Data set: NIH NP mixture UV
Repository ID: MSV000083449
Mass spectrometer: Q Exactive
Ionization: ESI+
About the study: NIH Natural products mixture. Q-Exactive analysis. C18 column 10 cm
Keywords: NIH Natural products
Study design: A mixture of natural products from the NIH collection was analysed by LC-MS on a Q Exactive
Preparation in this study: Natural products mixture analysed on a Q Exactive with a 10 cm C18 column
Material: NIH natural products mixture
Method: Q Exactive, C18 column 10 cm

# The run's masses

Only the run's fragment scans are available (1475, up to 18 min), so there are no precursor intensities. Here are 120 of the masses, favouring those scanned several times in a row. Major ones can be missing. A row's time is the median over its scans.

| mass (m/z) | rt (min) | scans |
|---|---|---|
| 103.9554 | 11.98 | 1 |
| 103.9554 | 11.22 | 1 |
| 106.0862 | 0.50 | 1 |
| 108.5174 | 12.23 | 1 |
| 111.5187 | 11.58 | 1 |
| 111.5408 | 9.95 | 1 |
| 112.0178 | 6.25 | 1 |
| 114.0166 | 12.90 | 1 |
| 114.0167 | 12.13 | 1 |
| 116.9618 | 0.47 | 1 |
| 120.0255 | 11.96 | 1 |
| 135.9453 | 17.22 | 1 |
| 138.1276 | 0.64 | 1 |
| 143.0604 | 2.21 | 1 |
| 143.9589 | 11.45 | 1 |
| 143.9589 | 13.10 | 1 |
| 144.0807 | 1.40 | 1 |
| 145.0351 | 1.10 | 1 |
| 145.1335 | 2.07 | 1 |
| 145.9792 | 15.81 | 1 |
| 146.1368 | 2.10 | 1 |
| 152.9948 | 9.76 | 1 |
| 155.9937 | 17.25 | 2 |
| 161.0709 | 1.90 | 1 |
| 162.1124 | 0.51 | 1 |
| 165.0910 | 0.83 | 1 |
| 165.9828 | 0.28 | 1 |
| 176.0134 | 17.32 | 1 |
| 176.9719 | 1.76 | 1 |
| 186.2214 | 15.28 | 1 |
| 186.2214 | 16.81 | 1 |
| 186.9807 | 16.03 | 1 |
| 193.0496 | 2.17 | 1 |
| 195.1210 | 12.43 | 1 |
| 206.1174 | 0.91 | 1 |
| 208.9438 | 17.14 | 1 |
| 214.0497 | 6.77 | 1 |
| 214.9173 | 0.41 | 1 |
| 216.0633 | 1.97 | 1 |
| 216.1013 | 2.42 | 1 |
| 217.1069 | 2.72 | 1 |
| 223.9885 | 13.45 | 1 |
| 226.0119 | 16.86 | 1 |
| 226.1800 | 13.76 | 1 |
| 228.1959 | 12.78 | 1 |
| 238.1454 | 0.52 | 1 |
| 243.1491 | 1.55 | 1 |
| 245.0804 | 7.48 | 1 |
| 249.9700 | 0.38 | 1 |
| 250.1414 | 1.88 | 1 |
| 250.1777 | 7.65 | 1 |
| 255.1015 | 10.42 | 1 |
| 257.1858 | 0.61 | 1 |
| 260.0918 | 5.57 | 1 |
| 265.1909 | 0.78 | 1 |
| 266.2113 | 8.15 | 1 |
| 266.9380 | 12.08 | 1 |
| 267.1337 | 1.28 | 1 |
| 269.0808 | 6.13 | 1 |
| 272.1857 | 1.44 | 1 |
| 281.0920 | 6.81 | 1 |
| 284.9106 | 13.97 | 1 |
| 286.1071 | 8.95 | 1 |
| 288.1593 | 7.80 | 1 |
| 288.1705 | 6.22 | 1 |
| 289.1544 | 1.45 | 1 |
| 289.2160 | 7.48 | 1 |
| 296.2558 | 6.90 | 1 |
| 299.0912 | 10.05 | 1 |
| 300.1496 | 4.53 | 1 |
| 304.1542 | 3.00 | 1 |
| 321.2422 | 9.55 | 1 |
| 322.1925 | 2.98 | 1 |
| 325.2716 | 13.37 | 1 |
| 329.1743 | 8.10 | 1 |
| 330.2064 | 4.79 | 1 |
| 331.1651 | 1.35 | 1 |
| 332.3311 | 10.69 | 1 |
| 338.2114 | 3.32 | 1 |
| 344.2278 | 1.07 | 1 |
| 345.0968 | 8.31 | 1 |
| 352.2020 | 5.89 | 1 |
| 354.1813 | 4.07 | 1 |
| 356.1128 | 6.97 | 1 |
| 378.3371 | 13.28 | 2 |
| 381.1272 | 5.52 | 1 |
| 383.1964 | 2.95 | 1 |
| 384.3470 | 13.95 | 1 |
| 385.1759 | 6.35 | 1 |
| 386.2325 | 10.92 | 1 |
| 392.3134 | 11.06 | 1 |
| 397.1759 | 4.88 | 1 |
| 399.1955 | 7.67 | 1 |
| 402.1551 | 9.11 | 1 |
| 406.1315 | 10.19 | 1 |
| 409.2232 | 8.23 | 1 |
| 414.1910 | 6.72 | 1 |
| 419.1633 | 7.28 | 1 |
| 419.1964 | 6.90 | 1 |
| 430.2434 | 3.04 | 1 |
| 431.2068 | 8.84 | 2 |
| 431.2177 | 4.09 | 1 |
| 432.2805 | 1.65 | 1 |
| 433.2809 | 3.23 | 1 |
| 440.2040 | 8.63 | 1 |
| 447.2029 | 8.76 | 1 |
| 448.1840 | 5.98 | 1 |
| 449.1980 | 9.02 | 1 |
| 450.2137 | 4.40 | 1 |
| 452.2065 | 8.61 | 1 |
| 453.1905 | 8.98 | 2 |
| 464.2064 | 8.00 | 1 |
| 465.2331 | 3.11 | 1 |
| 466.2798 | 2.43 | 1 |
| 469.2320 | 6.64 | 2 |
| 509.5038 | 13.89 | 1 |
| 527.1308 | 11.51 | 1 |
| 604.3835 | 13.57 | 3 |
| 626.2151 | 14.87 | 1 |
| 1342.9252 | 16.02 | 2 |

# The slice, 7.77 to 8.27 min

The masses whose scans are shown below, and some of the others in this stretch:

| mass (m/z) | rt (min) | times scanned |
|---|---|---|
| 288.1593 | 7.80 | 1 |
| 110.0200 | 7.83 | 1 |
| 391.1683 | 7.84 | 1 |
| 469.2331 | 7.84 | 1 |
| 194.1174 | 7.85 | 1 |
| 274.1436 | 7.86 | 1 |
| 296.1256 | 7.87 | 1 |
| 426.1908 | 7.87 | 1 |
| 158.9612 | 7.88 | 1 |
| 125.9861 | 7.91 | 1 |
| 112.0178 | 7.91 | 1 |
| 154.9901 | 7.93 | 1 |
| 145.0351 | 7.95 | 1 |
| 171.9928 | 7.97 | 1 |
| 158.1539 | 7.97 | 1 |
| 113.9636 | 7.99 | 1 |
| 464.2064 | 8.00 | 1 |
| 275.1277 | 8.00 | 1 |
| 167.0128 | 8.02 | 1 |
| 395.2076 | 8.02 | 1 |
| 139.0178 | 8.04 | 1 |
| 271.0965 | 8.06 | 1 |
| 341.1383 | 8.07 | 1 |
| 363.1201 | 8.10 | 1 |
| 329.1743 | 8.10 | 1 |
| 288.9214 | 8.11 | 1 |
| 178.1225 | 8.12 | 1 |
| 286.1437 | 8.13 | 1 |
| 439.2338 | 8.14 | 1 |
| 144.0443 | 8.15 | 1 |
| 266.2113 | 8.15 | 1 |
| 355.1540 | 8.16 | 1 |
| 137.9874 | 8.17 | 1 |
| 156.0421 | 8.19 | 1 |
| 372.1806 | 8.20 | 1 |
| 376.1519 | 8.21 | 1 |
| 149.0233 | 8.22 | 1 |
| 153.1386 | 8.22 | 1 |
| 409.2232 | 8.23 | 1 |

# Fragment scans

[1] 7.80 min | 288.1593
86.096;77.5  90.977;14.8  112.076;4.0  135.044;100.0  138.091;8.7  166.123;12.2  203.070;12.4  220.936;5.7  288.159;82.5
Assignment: [M+H]+ of C17H21NO3, probably Piperanine, O=C(C=CCCc1ccc2c(c1)OCO2)N1CCCCC1. Class: Benzodioxoles.
Peak formulas, by exact mass: 86.096 C5H12N+ from *N1CCCCC1 | 112.076 C6H10NO+ from *C(=O)N1CCCCC1 | 135.044 C8H7O2+ methylenedioxybenzyl or methoxybenzoyl | 138.091 C8H12NO+ from *C=CC(=O)N1CCCCC1 | 166.123 C10H16NO+ from *CCC=CC(=O)N1CCCCC1 | 203.070 C12H11O3+ from *C(=O)C=CCCc1ccc2c(c1)OCO2 | 288.159 precursor
Structure candidates for C17H21NO3 [M+H]+, most likely first: Piperanine, O=C(C=CCCc1ccc2c(c1)OCO2)N1CCCCC1 (0.83) | something else (0.17)

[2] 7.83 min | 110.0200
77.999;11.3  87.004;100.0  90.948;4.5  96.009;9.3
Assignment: Reads as inorganic or metal-containing ion.

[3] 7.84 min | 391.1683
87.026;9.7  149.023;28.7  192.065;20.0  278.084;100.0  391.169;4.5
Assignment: C20H26N2O4S, [M+H]+: COc1ccc2c(c1OC)C(=O)N1C2SC(C)(C)C1C(=O)NC1CCCC1 or an isomer (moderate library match).
Peak formulas, by exact mass: 192.065 C10H10NO3+ | 278.084 C14H16NO3S+ | 391.169 precursor

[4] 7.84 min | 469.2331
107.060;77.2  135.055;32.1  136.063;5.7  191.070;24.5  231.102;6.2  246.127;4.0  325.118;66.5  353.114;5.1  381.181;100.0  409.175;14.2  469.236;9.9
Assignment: C26H33N2O6+; most likely C26H32N2O6 as [M+H]+. No structure assigned.
Peak formulas, by exact mass: 107.060 C6H7N2+ | 135.055 C7H7N2O+ | 191.070 C11H11O3+ | 231.102 C14H15O3+ | 246.127 C18H16N+ | 325.118 C18H17N2O4+ | 353.114 C19H17N2O5+ | 381.181 C22H25N2O4+ (C4H8O2 lost) | 409.175 C23H25N2O5+ (C3H8O lost) | 469.236 precursor

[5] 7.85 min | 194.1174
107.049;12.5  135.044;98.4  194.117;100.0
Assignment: Ion formula C11H16NO2+; adduct and structure open.
Peak formulas, by exact mass: 107.049 C7H7O+ (C4H9NO lost) | 135.044 C8H7O2+ (C3H9N lost) | 194.117 precursor

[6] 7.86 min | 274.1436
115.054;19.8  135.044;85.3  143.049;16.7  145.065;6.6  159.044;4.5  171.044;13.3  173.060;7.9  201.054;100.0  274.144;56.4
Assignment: [M+H]+, C16H19NO3, CC(C)CNC(=O)C=CC=Cc1ccc2c(c1)OCO2, Piperlonguminine [level 2].
Peak formulas, by exact mass: 115.054 C9H7+ | 135.044 C8H7O2+ | 143.049 C10H7O+ | 145.065 C10H9O+ | 159.044 C10H7O2+ | 171.044 C11H7O2+ | 173.060 C11H9O2+ from *C=CC=Cc1ccc2c(c1)OCO2 | 201.054 C12H9O3+ from *C(=O)C=CC=Cc1ccc2c(c1)OCO2 | 274.144 precursor

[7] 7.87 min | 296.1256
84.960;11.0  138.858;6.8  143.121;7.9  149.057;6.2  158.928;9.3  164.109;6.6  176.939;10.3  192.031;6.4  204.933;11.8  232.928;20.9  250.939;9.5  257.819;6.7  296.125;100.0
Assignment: Comes out with scan 6, and together they fit one molecule, C16H19NO3, as [M+H]+ there and [M+Na]+ here. That would make the ion C16H19NNaO3+.

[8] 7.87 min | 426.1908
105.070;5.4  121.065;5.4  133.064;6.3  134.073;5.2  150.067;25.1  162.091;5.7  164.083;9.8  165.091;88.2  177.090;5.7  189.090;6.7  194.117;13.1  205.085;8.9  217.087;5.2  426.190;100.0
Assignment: C24H28NO6+; most likely C24H27NO6 as [M+H]+. No structure assigned. Class: Coumarins and derivatives.
Peak formulas, by exact mass: 105.070 C8H9+ | 121.065 C8H9O+ | 133.064 C9H9O+ | 150.067 C9H10O2+• | 162.091 C10H12NO+ | 164.083 C10H12O2+• | 165.091 C10H13O2+ | 177.090 C11H13O2+ | 189.090 C12H13O2+ | 194.117 C11H16NO2+ | 205.085 C12H13O3+ | 426.190 precursor

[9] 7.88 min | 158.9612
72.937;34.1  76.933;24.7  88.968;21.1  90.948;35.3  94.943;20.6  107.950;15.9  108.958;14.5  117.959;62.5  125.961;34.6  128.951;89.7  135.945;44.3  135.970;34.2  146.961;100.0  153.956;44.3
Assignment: Reads as inorganic or metal-containing ion.

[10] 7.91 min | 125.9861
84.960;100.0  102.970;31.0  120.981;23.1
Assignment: Probably not a sample metabolite as such: calcium adduct ion, CaC3H4NO2+.

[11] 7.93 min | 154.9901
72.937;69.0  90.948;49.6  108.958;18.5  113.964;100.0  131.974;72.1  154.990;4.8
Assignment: Reads as inorganic or metal-containing ion.

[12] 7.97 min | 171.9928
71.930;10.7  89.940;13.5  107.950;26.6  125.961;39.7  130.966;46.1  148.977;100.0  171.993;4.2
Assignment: Reads as inorganic or metal-containing ion.

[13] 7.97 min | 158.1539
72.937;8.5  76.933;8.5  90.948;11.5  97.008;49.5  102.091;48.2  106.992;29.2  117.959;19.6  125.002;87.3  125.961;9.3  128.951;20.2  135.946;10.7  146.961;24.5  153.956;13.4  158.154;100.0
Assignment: Tentative composition C9H20NO+. Some main peaks are unassigned, so the spectrum may be mixed.

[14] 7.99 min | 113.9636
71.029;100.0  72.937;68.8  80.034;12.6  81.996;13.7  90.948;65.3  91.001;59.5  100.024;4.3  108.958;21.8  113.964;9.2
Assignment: Probably not a sample metabolite as such: iron adduct ion, FeC2H4NO+.

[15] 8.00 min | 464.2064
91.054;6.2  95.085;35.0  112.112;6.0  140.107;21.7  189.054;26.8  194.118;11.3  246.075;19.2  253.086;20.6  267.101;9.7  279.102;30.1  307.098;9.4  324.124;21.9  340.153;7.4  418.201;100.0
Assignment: [M+H]+ of C27H29NO6, probably Cc1c(Cc2ccccc2)c(=O)oc2cc(OCC(=O)NCC3CCC(C(=O)O)CC3)ccc12.
Peak formulas, by exact mass: 91.054 C7H7+ benzyl/tropylium | 95.085 C7H11+ | 112.112 C7H14N+ | 140.107 C8H14NO+ | 189.054 C11H9O3+ | 194.118 C11H16NO2+ | 246.075 C13H12NO4+ | 253.086 C16H13O3+ | 267.101 C17H15O3+ from *Oc1ccc2c(C)c(Cc3ccccc3)c(=O)oc2c1 | 279.102 C18H15O3+ from *COc1ccc2c(C)c(Cc3ccccc3)c(=O)oc2c1 | 324.124 C19H18NO4+ from *NC(=O)COc1ccc2c(C)c(Cc3ccccc3)c(=O)oc2c1 | 340.153 C20H22NO4+ | 418.201 C26H28NO4+ (CH2O2 lost)
Structure candidates for C27H29NO6 [M+H]+, most likely first: Cc1c(Cc2ccccc2)c(=O)oc2cc(OCC(=O)NCC3CCC(C(=O)O)CC3)ccc12 (0.90) | something else (0.10)

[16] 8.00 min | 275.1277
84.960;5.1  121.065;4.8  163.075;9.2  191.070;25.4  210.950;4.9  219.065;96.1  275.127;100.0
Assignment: C16H19O4+; most likely C16H18O4 as [M+H]+. No structure assigned. Class: Coumarins and derivatives.
Peak formulas, by exact mass: 121.065 C8H9O+ | 163.075 C10H11O2+ | 191.070 C11H11O3+ (C5H8O lost) | 219.065 C12H11O4+ (C4H8 lost) | 275.127 precursor
Structure candidates for C16H18O4 [M+H]+, most likely first: Rutacultin, C=CC(C)(C)c1cc2cc(OC)c(OC)cc2oc1=O (0.11) | COc1cc2c(c3oc(=O)cc(C)c13)CCC(C)(C)O2 (0.03) | something else (0.86)

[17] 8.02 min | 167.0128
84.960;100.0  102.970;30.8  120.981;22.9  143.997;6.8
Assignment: Reads as inorganic or metal-containing ion.

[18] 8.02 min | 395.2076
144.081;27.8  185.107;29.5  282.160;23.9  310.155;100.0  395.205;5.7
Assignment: C22H26N4O3, [M+H]+: c12ccccc1[nH]c1c2CCN2C(=O)N(C(C(=O)NC3CC3)C(C)C)C(=O)C12C or an isomer (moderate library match). Belongs to Organic acids and derivatives / Carboxylic acids and derivatives.
Peak formulas, by exact mass: 144.081 C10H10N+ | 185.107 C12H13N2+ | 282.160 C17H20N3O+ | 310.155 C18H20N3O2+ (C4H7NO lost) | 395.205 precursor

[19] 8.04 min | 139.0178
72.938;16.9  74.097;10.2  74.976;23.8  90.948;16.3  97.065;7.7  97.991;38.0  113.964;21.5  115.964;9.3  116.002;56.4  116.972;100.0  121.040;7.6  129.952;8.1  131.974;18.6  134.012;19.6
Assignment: Reads as inorganic or metal-containing ion.

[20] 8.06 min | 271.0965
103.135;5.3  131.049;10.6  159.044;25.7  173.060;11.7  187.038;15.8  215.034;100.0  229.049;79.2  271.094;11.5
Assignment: C16H15O4+; most likely C16H14O4 as [M+H]+. No structure assigned. Class: Coumarins and derivatives.
Peak formulas, by exact mass: 131.049 C9H7O+ | 159.044 C10H7O2+ | 173.060 C11H9O2+ (C5H6O2 lost) | 187.038 C11H7O3+ (C5H8O lost) | 215.034 C12H7O4+ (C4H8 lost) | 229.049 C13H9O4+ (C3H6 lost) | 271.094 precursor

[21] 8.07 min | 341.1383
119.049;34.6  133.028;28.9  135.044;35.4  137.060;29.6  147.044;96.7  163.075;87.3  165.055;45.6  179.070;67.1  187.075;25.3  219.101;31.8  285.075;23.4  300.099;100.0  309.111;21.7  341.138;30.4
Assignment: Level 3: C20H20O5 | [M+H]+ | Burchellin or isomer | C=CCC12C=C(OC)C(=O)C=C1OC(c1ccc3c(c1)OCO3)C2C.
Peak formulas, by exact mass: 119.049 C8H7O+ | 133.028 C8H5O2+ | 135.044 C8H7O2+ | 137.060 C8H9O2+ | 147.044 C9H7O2+ | 163.075 C10H11O2+ | 165.055 C9H9O3+ | 179.070 C10H11O3+ | 187.075 C12H11O2+ | 300.099 C17H16O5+• | 341.138 precursor

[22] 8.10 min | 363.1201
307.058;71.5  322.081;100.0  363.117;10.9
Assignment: Appears at about the same time as scan 21, and the two masses fit one molecule, C20H20O5, as [M+H]+ there and [M+Na]+ here. The ion is then C20H20NaO5+.
Peak formulas, by exact mass: 307.058 C16H12NaO5+ (C4H8 lost) | 322.081 C17H15NaO5+• | 363.117 precursor
Structure candidates for C20H20O5 [M+Na]+, most likely first: Burchellin, C=CCC12C=C(OC)C(=O)C=C1OC(c1ccc3c(c1)OCO3)C2C (0.17) | C=CCC1(OC)C=C2C(=CC1=O)OC(c1ccc3c(c1)OCO3)C2C (0.10) | C=CCOc1cc2c(cc1OC)C(C)C(c1ccc3c(c1)OCO3)O2 (0.06) | Denudadione C, C=CCC12C=C(OC)C(=O)C(C1=O)C(c1ccc3c(c1)OCO3)C2C (0.06) | something else (0.61)

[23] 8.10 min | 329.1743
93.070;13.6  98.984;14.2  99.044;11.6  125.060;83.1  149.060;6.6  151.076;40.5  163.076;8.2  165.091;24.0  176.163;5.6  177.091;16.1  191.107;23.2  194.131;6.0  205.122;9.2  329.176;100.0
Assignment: Ion formula C20H25O4+; adduct and structure open.
Peak formulas, by exact mass: 93.070 C7H9+ | 99.044 C5H7O2+ | 125.060 C7H9O2+ | 149.060 C9H9O2+ | 151.076 C9H11O2+ | 163.076 C10H11O2+ | 165.091 C10H13O2+ | 177.091 C11H13O2+ | 191.107 C12H15O2+ | 205.122 C13H17O2+ | 329.176 precursor

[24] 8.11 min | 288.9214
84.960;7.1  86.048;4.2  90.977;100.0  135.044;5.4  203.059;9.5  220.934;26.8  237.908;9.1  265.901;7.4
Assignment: Reads as inorganic or metal-containing ion.

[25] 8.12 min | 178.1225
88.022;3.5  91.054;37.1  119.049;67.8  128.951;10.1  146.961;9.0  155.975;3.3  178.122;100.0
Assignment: Ion formula C11H16NO+; adduct and structure open.
Peak formulas, by exact mass: 91.054 C7H7+ (C4H9NO lost) | 119.049 C8H7O+ (C3H9N lost) | 178.122 precursor

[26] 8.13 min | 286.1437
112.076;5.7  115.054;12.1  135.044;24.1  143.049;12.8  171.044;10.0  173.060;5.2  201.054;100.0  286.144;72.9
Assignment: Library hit: Piperine; C17H19NO3; [M+H]+; C(C=Cc1ccc2c(c1)OCO2)=CC(=O)N1CCCCC1. Belongs to Alkaloids and derivatives.
Peak formulas, by exact mass: 112.076 C6H10NO+ from *C(=O)N1CCCCC1 | 115.054 C9H7+ | 135.044 C8H7O2+ | 143.049 C10H7O+ | 171.044 C11H7O2+ | 173.060 C11H9O2+ from *C=CC=Cc1ccc2c(c1)OCO2 | 201.054 C12H9O3+ from *C(=O)C=CC=Cc1ccc2c(c1)OCO2 | 286.144 precursor

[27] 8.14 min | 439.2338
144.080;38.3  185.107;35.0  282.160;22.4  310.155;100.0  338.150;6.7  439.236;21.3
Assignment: [M+H]+ of C24H30N4O4; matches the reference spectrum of CC(C)C(C(=O)NCC1CCCO1)N1C(=O)N2CCc3c([nH]c4ccccc34)C2(C)C1=O.
Peak formulas, by exact mass: 144.080 C10H10N+ | 185.107 C12H13N2+ | 282.160 C17H20N3O+ | 310.155 C18H20N3O2+ from *C(C(C)C)N1C(=O)N2CCc3c([nH]c4ccccc34)C2(C)C1=O | 439.236 precursor

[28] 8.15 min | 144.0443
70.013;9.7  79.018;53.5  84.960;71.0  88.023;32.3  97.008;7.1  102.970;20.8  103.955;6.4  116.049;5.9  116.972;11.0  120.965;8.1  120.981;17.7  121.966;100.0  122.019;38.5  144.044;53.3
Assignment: Tentative composition C9H6NO+. This spectrum alone may not be enough to confirm it. Some main peaks are unassigned, so the spectrum may be mixed.

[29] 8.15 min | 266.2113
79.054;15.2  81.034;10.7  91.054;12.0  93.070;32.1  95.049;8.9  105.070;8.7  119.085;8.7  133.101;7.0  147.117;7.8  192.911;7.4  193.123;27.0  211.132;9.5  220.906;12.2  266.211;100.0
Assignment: Ion formula C16H28NO2+; adduct and structure open.
Peak formulas, by exact mass: 79.054 C6H7+ | 81.034 C5H5O+ | 91.054 C7H7+ | 93.070 C7H9+ | 95.049 C6H7O+ | 105.070 C8H9+ | 119.085 C9H11+ | 133.101 C10H13+ | 147.117 C11H15+ | 193.123 C12H17O2+ (C4H11N lost) | 266.211 precursor

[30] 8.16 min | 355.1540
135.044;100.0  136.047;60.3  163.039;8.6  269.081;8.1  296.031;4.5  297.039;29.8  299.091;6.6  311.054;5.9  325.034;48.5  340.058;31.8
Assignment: Tentative composition C21H23O5+.

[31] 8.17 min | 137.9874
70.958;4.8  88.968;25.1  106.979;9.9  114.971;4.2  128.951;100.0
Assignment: Reads as inorganic or metal-containing ion.

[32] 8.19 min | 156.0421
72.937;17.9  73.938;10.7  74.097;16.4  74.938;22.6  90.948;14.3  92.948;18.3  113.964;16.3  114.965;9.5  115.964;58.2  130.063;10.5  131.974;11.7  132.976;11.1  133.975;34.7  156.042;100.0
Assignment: Reads as inorganic or metal-containing ion.

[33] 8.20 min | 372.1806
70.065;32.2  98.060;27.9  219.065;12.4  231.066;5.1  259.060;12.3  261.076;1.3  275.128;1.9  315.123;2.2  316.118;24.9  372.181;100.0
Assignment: [M+H]+ of C21H25NO5: Cc1c(C)c2c(OCC(=O)NC3CC3)cc3c(c2oc1=O)CCC(C)(C)O3, or an isomer much like it. Class: Coumarins and derivatives.
Peak formulas, by exact mass: 70.065 C4H8N+ | 98.060 C5H8NO+ | 219.065 C12H11O4+ | 231.066 C13H11O4+ | 259.060 C14H11O5+ | 261.076 C14H13O5+ | 275.128 C16H19O4+ (C5H7NO lost) | 315.123 C18H19O5+ (C3H7N lost) | 316.118 C17H18NO5+ (C4H8 lost) | 372.181 precursor
Structure candidates for C21H25NO5 [M+H]+, most likely first: Cc1c(C)c2c(OCC(=O)NC3CC3)cc3c(c2oc1=O)CCC(C)(C)O3 (0.30) | CCc1cc(=O)oc2c3c(cc(OCC(=O)NC4CC4)c12)OC(C)(C)CC3 (0.08) | something else (0.62)

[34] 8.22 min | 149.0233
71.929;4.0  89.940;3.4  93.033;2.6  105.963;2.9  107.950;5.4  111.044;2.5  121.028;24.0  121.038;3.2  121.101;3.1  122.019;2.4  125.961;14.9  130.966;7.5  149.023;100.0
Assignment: Reads as inorganic or metal-containing ion.

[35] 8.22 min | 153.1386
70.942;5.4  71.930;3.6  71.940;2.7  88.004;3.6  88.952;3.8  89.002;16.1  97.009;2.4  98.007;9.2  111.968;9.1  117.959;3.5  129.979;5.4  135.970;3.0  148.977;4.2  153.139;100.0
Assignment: Tentative composition C9H17N2+. This spectrum alone may not be enough to confirm it.

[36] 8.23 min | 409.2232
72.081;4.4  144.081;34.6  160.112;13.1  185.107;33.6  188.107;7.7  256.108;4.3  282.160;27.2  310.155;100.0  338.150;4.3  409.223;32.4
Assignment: Level 3: C23H28N4O3 | [M+H]+ | CC(C)C(C(=O)N1CCCC1)N1C(=O)N2CCc3c([nH]c4ccccc34)C2(C)C1=O or isomer.
Peak formulas, by exact mass: 144.081 C10H10N+ | 185.107 C12H13N2+ | 256.108 C14H14N3O2+ | 282.160 C17H20N3O+ | 310.155 C18H20N3O2+ (C5H9NO lost) | 409.223 precursor

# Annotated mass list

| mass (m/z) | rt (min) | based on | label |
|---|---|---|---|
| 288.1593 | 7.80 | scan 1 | likely Piperanine, C17H21NO3 [M+H]+ |
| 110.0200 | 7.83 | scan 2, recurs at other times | probably an inorganic or metal-containing ion (perhaps background, or a peak's tail) |
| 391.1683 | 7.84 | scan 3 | tentatively COc1ccc2c(c1OC)C(=O)N1C2SC(C)(C)C1C(=O)NC1CCCC1 or an isomer, C20H26N2O4S [M+H]+ |
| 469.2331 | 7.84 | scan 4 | probably C26H32N2O6 [M+H]+ |
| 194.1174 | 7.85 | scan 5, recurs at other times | C11H16NO2+ (perhaps background, or a peak's tail) |
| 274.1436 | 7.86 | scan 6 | putatively Piperlonguminine, C16H19NO3 [M+H]+ |
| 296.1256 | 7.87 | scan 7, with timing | probably [M+Na]+ of the molecule that gives 274.1436 (putatively Piperlonguminine) |
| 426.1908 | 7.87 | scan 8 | probably C24H27NO6 [M+H]+ |
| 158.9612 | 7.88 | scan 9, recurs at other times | probably an inorganic or metal-containing ion (perhaps background, or a peak's tail) |
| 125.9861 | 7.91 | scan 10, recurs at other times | probably a calcium adduct ion (perhaps background, or a peak's tail) |
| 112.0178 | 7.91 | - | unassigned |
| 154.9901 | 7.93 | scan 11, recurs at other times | probably an inorganic or metal-containing ion (perhaps background, or a peak's tail) |
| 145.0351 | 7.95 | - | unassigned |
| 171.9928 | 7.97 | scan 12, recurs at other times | probably an inorganic or metal-containing ion (perhaps background, or a peak's tail) |
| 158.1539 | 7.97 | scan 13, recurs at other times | tentatively C9H20NO+ (the spectrum may be mixed) (perhaps background, or a peak's tail) |
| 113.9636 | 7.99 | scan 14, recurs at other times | probably an iron adduct ion (perhaps background, or a peak's tail) |
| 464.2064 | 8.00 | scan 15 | likely Cc1c(Cc2ccccc2)c(=O)oc2cc(OCC(=O)NCC3CCC(C(=O)O)CC3)ccc12, C27H29NO6 [M+H]+ |
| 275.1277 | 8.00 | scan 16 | probably C16H18O4 [M+H]+ |
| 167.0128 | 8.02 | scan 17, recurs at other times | probably an inorganic or metal-containing ion (perhaps background, or a peak's tail) |
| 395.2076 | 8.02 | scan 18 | tentatively CC(C)C(C(=O)NC1CC1)N1C(=O)N2CCc3c([nH]c4ccccc34)C2(C)C1=O or an isomer, C22H26N4O3 [M+H]+ |
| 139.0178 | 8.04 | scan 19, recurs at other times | probably an inorganic or metal-containing ion (perhaps background, or a peak's tail) |
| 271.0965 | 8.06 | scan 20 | probably C16H14O4 [M+H]+ |
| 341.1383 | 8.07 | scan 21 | tentatively Burchellin or an isomer, C20H20O5 [M+H]+ |
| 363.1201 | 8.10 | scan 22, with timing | probably [M+Na]+ of the molecule that gives 341.1383 (tentatively Burchellin or an isomer) |
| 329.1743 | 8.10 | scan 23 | C20H25O4+ |
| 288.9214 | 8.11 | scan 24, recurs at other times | probably an inorganic or metal-containing ion (perhaps background, or a peak's tail) |
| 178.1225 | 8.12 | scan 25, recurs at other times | C11H16NO+ (perhaps background, or a peak's tail) |
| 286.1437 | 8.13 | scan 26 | putatively Piperine, C17H19NO3 [M+H]+ |
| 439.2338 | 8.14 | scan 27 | putatively CC(C)C(C(=O)NCC1CCCO1)N1C(=O)N2CCc3c([nH]c4ccccc34)C2(C)C1=O, C24H30N4O4 [M+H]+ |
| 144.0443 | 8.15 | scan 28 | tentatively C9H6NO+ (the spectrum may be mixed) |
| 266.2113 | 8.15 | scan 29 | C16H28NO2+ |
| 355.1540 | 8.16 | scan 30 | tentatively C21H23O5+ |
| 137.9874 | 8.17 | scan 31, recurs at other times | probably an inorganic or metal-containing ion (perhaps background, or a peak's tail) |
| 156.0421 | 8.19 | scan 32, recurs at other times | probably an inorganic or metal-containing ion (perhaps background, or a peak's tail) |
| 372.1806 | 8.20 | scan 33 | Cc1c(C)c2c(OCC(=O)NC3CC3)cc3c(c2oc1=O)CCC(C)(C)O3 or an isomer, C21H25NO5 [M+H]+ |
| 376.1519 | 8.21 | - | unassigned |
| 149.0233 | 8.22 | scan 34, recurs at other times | probably an inorganic or metal-containing ion (perhaps background, or a peak's tail) |
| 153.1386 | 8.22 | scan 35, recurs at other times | tentatively C9H17N2+ (perhaps background, or a peak's tail) |
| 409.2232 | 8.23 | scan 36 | tentatively CC(C)C(C(=O)N1CCCC1)N1C(=O)N2CCc3c([nH]c4ccccc34)C2(C)C1=O or an isomer, C23H28N4O3 [M+H]+ |

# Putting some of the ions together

- At 7.86 min, 2 masses probably come from one molecule, putatively Piperlonguminine (C16H19NO3): 274.1436 [M+H]+ and 296.1256 [M+Na]+.
- At 8.07 min, 2 masses probably come from one molecule, tentatively Burchellin or an isomer (C20H20O5): 341.1383 [M+H]+ and 363.1201 [M+Na]+.